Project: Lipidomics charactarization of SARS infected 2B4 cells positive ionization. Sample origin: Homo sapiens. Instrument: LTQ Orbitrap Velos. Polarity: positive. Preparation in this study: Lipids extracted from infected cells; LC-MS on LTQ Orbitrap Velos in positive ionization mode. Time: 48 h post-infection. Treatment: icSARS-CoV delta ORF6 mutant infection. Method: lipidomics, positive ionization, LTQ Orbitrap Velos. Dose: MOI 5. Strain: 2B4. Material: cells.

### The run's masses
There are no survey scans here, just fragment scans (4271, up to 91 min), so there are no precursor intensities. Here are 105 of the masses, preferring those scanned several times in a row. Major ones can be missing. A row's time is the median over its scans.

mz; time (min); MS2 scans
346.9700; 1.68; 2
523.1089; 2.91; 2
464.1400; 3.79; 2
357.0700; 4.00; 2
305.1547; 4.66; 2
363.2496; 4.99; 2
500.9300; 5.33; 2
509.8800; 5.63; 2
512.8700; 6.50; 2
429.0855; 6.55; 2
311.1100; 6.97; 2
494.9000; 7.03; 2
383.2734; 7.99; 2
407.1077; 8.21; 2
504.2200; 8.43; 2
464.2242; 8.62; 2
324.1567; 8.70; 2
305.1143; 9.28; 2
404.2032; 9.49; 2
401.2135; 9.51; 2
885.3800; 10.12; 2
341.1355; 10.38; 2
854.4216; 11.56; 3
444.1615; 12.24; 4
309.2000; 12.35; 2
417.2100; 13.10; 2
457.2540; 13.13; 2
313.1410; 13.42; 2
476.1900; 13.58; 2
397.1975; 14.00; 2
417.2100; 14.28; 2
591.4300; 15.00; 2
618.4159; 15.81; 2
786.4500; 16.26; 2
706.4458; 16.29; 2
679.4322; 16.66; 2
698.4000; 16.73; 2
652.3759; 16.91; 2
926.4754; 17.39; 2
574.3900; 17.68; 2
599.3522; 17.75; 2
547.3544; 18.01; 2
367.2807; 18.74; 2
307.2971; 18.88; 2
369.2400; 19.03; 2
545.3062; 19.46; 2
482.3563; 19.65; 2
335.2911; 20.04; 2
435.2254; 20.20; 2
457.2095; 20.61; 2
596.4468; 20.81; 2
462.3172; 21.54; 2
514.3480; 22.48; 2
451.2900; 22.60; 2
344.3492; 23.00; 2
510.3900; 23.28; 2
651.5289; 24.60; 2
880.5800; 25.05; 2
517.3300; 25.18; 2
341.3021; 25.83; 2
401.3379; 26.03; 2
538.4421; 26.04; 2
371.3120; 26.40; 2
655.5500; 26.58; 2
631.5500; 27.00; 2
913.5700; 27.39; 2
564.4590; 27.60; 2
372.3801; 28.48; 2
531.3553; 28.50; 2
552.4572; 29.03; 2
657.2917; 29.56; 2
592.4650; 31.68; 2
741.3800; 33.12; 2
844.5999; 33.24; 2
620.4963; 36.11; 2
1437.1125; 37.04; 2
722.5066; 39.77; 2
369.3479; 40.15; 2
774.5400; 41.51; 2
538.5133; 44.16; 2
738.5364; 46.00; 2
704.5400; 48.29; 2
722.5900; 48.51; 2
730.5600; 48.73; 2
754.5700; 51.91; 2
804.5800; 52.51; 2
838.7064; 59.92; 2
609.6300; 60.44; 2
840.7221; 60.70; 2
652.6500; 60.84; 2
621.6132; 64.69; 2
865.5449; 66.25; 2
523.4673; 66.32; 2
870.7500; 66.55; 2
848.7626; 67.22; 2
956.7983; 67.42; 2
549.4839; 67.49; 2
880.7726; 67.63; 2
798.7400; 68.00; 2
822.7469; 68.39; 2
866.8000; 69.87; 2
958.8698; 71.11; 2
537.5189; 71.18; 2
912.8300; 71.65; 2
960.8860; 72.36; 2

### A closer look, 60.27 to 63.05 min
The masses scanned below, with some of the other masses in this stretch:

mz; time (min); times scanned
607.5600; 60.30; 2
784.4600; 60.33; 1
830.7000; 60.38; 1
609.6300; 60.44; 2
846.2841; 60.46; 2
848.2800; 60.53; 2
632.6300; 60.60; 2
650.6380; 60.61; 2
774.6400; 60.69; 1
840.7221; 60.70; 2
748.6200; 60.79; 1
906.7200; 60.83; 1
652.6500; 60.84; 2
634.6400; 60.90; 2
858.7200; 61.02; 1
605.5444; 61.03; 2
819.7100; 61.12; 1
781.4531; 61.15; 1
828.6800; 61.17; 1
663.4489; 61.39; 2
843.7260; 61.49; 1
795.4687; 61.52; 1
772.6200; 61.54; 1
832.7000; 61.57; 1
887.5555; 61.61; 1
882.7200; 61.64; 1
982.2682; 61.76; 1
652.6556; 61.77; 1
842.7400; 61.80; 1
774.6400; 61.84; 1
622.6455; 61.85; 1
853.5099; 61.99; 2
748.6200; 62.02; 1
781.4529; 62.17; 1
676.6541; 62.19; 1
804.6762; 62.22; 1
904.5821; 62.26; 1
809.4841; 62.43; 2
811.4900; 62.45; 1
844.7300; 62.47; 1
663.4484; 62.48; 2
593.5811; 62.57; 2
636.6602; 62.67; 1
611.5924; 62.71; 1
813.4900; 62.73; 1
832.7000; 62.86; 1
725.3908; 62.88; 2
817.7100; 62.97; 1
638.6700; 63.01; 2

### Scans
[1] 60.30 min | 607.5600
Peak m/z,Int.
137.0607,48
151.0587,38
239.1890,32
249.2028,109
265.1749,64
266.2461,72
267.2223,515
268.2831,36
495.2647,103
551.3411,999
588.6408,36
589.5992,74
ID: The ion is C39H75O4+. This scan alone may not settle the call.

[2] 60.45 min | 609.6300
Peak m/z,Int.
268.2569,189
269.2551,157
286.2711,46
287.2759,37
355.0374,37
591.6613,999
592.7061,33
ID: Likely inorganic or metal-containing ion.

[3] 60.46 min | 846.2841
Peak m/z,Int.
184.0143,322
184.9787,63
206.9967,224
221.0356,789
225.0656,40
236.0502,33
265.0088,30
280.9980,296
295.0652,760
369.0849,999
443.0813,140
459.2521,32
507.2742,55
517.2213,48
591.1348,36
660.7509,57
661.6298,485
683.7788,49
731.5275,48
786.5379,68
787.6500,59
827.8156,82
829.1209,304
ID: Likely siloxane background ion. This scan alone may not settle the call.

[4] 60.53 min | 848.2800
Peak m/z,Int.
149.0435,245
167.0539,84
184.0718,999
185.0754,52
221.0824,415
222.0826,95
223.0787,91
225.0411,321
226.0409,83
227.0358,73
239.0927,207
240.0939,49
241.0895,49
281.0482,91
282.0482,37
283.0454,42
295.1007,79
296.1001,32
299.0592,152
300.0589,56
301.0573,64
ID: Likely siloxane background ion.

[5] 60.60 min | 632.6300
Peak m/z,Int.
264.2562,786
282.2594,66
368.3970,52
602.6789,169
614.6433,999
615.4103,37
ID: Best ion formula, uncertain: C42H82NO2+. This scan alone may not settle the call. Some main peaks are unassigned, so the spectrum may be mixed.

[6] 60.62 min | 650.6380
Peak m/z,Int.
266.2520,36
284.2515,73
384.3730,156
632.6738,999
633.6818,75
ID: Best ion formula, uncertain: C42H84NO3+.

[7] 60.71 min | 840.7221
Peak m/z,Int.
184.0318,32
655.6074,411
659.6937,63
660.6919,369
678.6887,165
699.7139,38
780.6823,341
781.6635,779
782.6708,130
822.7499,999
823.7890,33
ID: Best ion formula, uncertain: C50H98NO8+. Some main peaks are unassigned, so the spectrum may be mixed.

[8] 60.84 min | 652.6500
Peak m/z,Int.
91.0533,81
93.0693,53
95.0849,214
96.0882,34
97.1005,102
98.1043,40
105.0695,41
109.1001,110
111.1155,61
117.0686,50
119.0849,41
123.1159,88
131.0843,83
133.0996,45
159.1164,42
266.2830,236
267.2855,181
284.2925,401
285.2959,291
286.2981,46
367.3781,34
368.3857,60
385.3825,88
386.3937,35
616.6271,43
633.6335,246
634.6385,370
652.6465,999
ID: Losses from the precursor: H2O to 634.6385. Small ions: 133.0996 C10H13+, 131.0843 C10H11+, 123.1159 C9H15+, 119.0849 C9H11+, 117.0686 C9H9+, 111.1155 C8H15+, 109.1001 C8H13+, 105.0695 C8H9+, 97.1005 C7H13+, 95.0849 C7H11+, 93.0693 C7H9+, 91.0533 C7H7+. Often a marker: 91.0533 (benzyl or tropylium); isomers are possible. No confident formula. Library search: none.

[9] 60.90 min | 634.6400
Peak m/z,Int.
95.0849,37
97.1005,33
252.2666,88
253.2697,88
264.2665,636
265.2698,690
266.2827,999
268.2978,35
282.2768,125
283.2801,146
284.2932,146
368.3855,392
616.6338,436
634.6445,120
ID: Likely inorganic or metal-containing ion. This scan alone may not settle the call.

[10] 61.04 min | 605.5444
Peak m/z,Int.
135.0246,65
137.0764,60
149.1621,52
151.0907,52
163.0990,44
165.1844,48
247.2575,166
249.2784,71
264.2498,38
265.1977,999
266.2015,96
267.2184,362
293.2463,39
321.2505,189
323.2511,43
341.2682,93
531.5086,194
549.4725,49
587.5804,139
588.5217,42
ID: The ion is C39H73O4+. This scan alone may not settle the call.

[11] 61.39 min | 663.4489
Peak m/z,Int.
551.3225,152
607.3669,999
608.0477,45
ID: The ion is C42H64O4P+. This scan alone may not settle the call. Some main peaks are unassigned, so the spectrum may be mixed.

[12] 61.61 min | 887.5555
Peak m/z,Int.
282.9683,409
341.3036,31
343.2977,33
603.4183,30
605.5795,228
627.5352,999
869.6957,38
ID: Best ion formula, uncertain: C47H84O13P+. This scan alone may not settle the call.

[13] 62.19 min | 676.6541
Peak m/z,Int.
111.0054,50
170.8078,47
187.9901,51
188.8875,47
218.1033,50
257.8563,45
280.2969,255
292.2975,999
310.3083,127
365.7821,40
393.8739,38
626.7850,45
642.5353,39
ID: Ranked ion formulas (unconfirmed): C44H86NO3+, score 0.76. Under C44H86NO3+: peaks explained: 310.3083 C20H40NO+, 292.2975 C20H38N+, 280.2969 C19H38N+. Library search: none.

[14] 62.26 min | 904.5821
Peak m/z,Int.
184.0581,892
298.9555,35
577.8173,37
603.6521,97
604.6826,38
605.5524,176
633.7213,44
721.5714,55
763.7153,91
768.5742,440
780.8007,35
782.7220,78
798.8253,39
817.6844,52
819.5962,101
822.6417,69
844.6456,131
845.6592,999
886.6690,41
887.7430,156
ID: Best ion formula, uncertain: C45H88NNaO13P+. Another ion of the same compound would help confirm this.

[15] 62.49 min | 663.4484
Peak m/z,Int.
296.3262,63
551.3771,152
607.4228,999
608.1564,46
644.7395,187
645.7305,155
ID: Likely Tris(2,4-di-tert-butylphenyl)phosphate, CC(C)(C)c1ccc(OP(=O)(Oc2ccc(C(C)(C)C)cc2C(C)(C)C)Oc2ccc(C(C)(C)C)cc2C(C)(C)C)c(C(C)(C)C)c1 (C42H63O4P, [M+H]+). This scan alone may not settle the call.
Ranked candidates for C42H63O4P [M+H]+:
- 74% Tris(2,4-di-tert-butylphenyl)phosphate, CC(C)(C)c1ccc(OP(=O)(Oc2ccc(C(C)(C)C)cc2C(C)(C)C)Oc2ccc(C(C)(C)C)cc2C(C)(C)C)c(C(C)(C)C)c1
- 4% tris(3,5-ditert-butylphenyl) phosphate, CC(C)(C)c1cc(OP(=O)(Oc2cc(C(C)(C)C)cc(C(C)(C)C)c2)Oc2cc(C(C)(C)C)cc(C(C)(C)C)c2)cc(C(C)(C)C)c1
- 22% not listed
Assigned peaks:
- 607.4228 = C39H60O3P+ (loss of C3H4O)

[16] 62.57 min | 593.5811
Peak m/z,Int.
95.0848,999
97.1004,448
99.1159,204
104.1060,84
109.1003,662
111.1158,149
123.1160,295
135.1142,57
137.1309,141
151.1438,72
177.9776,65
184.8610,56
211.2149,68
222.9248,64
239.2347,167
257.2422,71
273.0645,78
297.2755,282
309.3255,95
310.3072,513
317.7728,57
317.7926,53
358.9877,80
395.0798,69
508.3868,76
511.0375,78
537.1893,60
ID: Small ions: 137.1309 C10H17+, 123.1160 C9H15+, 111.1158 C8H15+, 109.1003 C8H13+, 104.1060 C5H14NO+, 99.1159 C7H15+, 97.1004 C7H13+, 95.0848 C7H11+. No confident formula. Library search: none.

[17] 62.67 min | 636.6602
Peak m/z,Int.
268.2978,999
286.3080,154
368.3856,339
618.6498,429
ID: Tentatively N-[(2S,3R)-3-hydroxyoctadecan-2-yl]tetracosanamide, CCCCCCCCCCCCCCCCCCCCCCCC(=O)NC(C)C(O)CCCCCCCCCCCCCCC or a related isomer (C42H85NO2, [M+H]+).
Assigned peaks:
- 618.6498 = C42H84NO+ (loss of H2O)
- 368.3856 = C24H50NO+
- 286.3080 = C18H40NO+
- 268.2978 = C18H38N+

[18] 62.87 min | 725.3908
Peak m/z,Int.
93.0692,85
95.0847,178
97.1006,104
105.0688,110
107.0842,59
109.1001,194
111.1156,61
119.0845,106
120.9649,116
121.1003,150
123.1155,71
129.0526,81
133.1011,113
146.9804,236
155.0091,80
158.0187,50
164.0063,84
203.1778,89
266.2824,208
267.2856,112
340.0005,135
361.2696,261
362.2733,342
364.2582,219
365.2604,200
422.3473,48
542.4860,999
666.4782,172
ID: Small ions: 123.1155 C9H15+, 121.1003 C9H13+, 119.0845 C9H11+, 111.1156 C8H15+, 109.1001 C8H13+, 107.0842 C8H11+, 105.0688 C8H9+, 97.1006 C7H13+, 95.0847 C7H11+, 93.0692 C7H9+. No confident formula. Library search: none.

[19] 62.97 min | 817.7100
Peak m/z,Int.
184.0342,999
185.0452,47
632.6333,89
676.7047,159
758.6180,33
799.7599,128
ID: Best ion formula, uncertain: C47H98N2O6P+. This scan alone may not settle the call. Some main peaks are unassigned, so the spectrum may be mixed.

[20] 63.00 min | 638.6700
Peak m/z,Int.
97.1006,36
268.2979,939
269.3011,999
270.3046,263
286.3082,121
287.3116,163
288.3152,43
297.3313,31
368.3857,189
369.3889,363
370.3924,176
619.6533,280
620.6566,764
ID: Likely inorganic or metal-containing ion. This scan alone may not settle the call.

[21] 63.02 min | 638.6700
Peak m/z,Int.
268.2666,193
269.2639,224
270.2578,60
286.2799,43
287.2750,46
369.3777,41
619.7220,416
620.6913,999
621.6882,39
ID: Likely inorganic or metal-containing ion. This scan alone may not settle the call.

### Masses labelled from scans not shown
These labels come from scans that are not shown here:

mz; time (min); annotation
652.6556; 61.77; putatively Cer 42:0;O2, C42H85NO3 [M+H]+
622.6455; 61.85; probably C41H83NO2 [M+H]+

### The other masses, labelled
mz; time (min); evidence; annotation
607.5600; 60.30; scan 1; probably C39H75O4+
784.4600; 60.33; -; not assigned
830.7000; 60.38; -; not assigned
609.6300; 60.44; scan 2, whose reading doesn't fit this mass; not assigned
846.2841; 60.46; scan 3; probably a siloxane background ion
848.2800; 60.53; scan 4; probably a siloxane background ion
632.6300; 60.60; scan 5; tentatively C42H82NO2+ (the spectrum may be mixed)
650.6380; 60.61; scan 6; tentatively C42H84NO3+
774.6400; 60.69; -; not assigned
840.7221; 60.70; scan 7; tentatively C50H98NO8+ (the spectrum may be mixed)
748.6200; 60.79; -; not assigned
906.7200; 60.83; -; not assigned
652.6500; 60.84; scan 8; not assigned
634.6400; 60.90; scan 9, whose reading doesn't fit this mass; not assigned
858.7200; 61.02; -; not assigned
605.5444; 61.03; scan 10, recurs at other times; probably C39H73O4+ (perhaps background, or a peak's tail)
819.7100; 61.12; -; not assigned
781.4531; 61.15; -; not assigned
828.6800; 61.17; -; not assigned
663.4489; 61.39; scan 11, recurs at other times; probably C42H64O4P+ (the spectrum may be mixed) (perhaps background, or a peak's tail)
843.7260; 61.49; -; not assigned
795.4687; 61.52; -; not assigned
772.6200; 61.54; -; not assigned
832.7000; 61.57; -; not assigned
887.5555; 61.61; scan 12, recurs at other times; tentatively C47H84O13P+ (perhaps background, or a peak's tail)
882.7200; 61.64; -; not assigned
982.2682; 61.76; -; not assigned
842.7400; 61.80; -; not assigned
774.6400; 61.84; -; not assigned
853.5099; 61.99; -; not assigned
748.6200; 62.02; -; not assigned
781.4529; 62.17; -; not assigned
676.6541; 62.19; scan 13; not assigned
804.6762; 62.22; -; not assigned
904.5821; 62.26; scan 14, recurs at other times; tentatively C45H88NNaO13P+ (perhaps background, or a peak's tail)
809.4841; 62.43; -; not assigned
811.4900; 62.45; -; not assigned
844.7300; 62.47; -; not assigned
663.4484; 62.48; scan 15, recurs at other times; likely Tris(2,4-di-tert-butylphenyl)phosphate, C42H63O4P [M+H]+, usually a lab contaminant (perhaps background, or a peak's tail)
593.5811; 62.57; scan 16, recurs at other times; not assigned (perhaps background, or a peak's tail)
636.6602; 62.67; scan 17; tentatively N-[(2S,3R)-3-hydroxyoctadecan-2-yl]tetracosanamide or an isomer, C42H85NO2 [M+H]+
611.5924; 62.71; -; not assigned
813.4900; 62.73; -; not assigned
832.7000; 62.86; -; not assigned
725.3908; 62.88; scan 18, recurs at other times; not assigned (perhaps background, or a peak's tail)
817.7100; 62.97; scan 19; tentatively C47H98N2O6P+ (the spectrum may be mixed)
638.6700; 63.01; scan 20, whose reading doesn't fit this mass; not assigned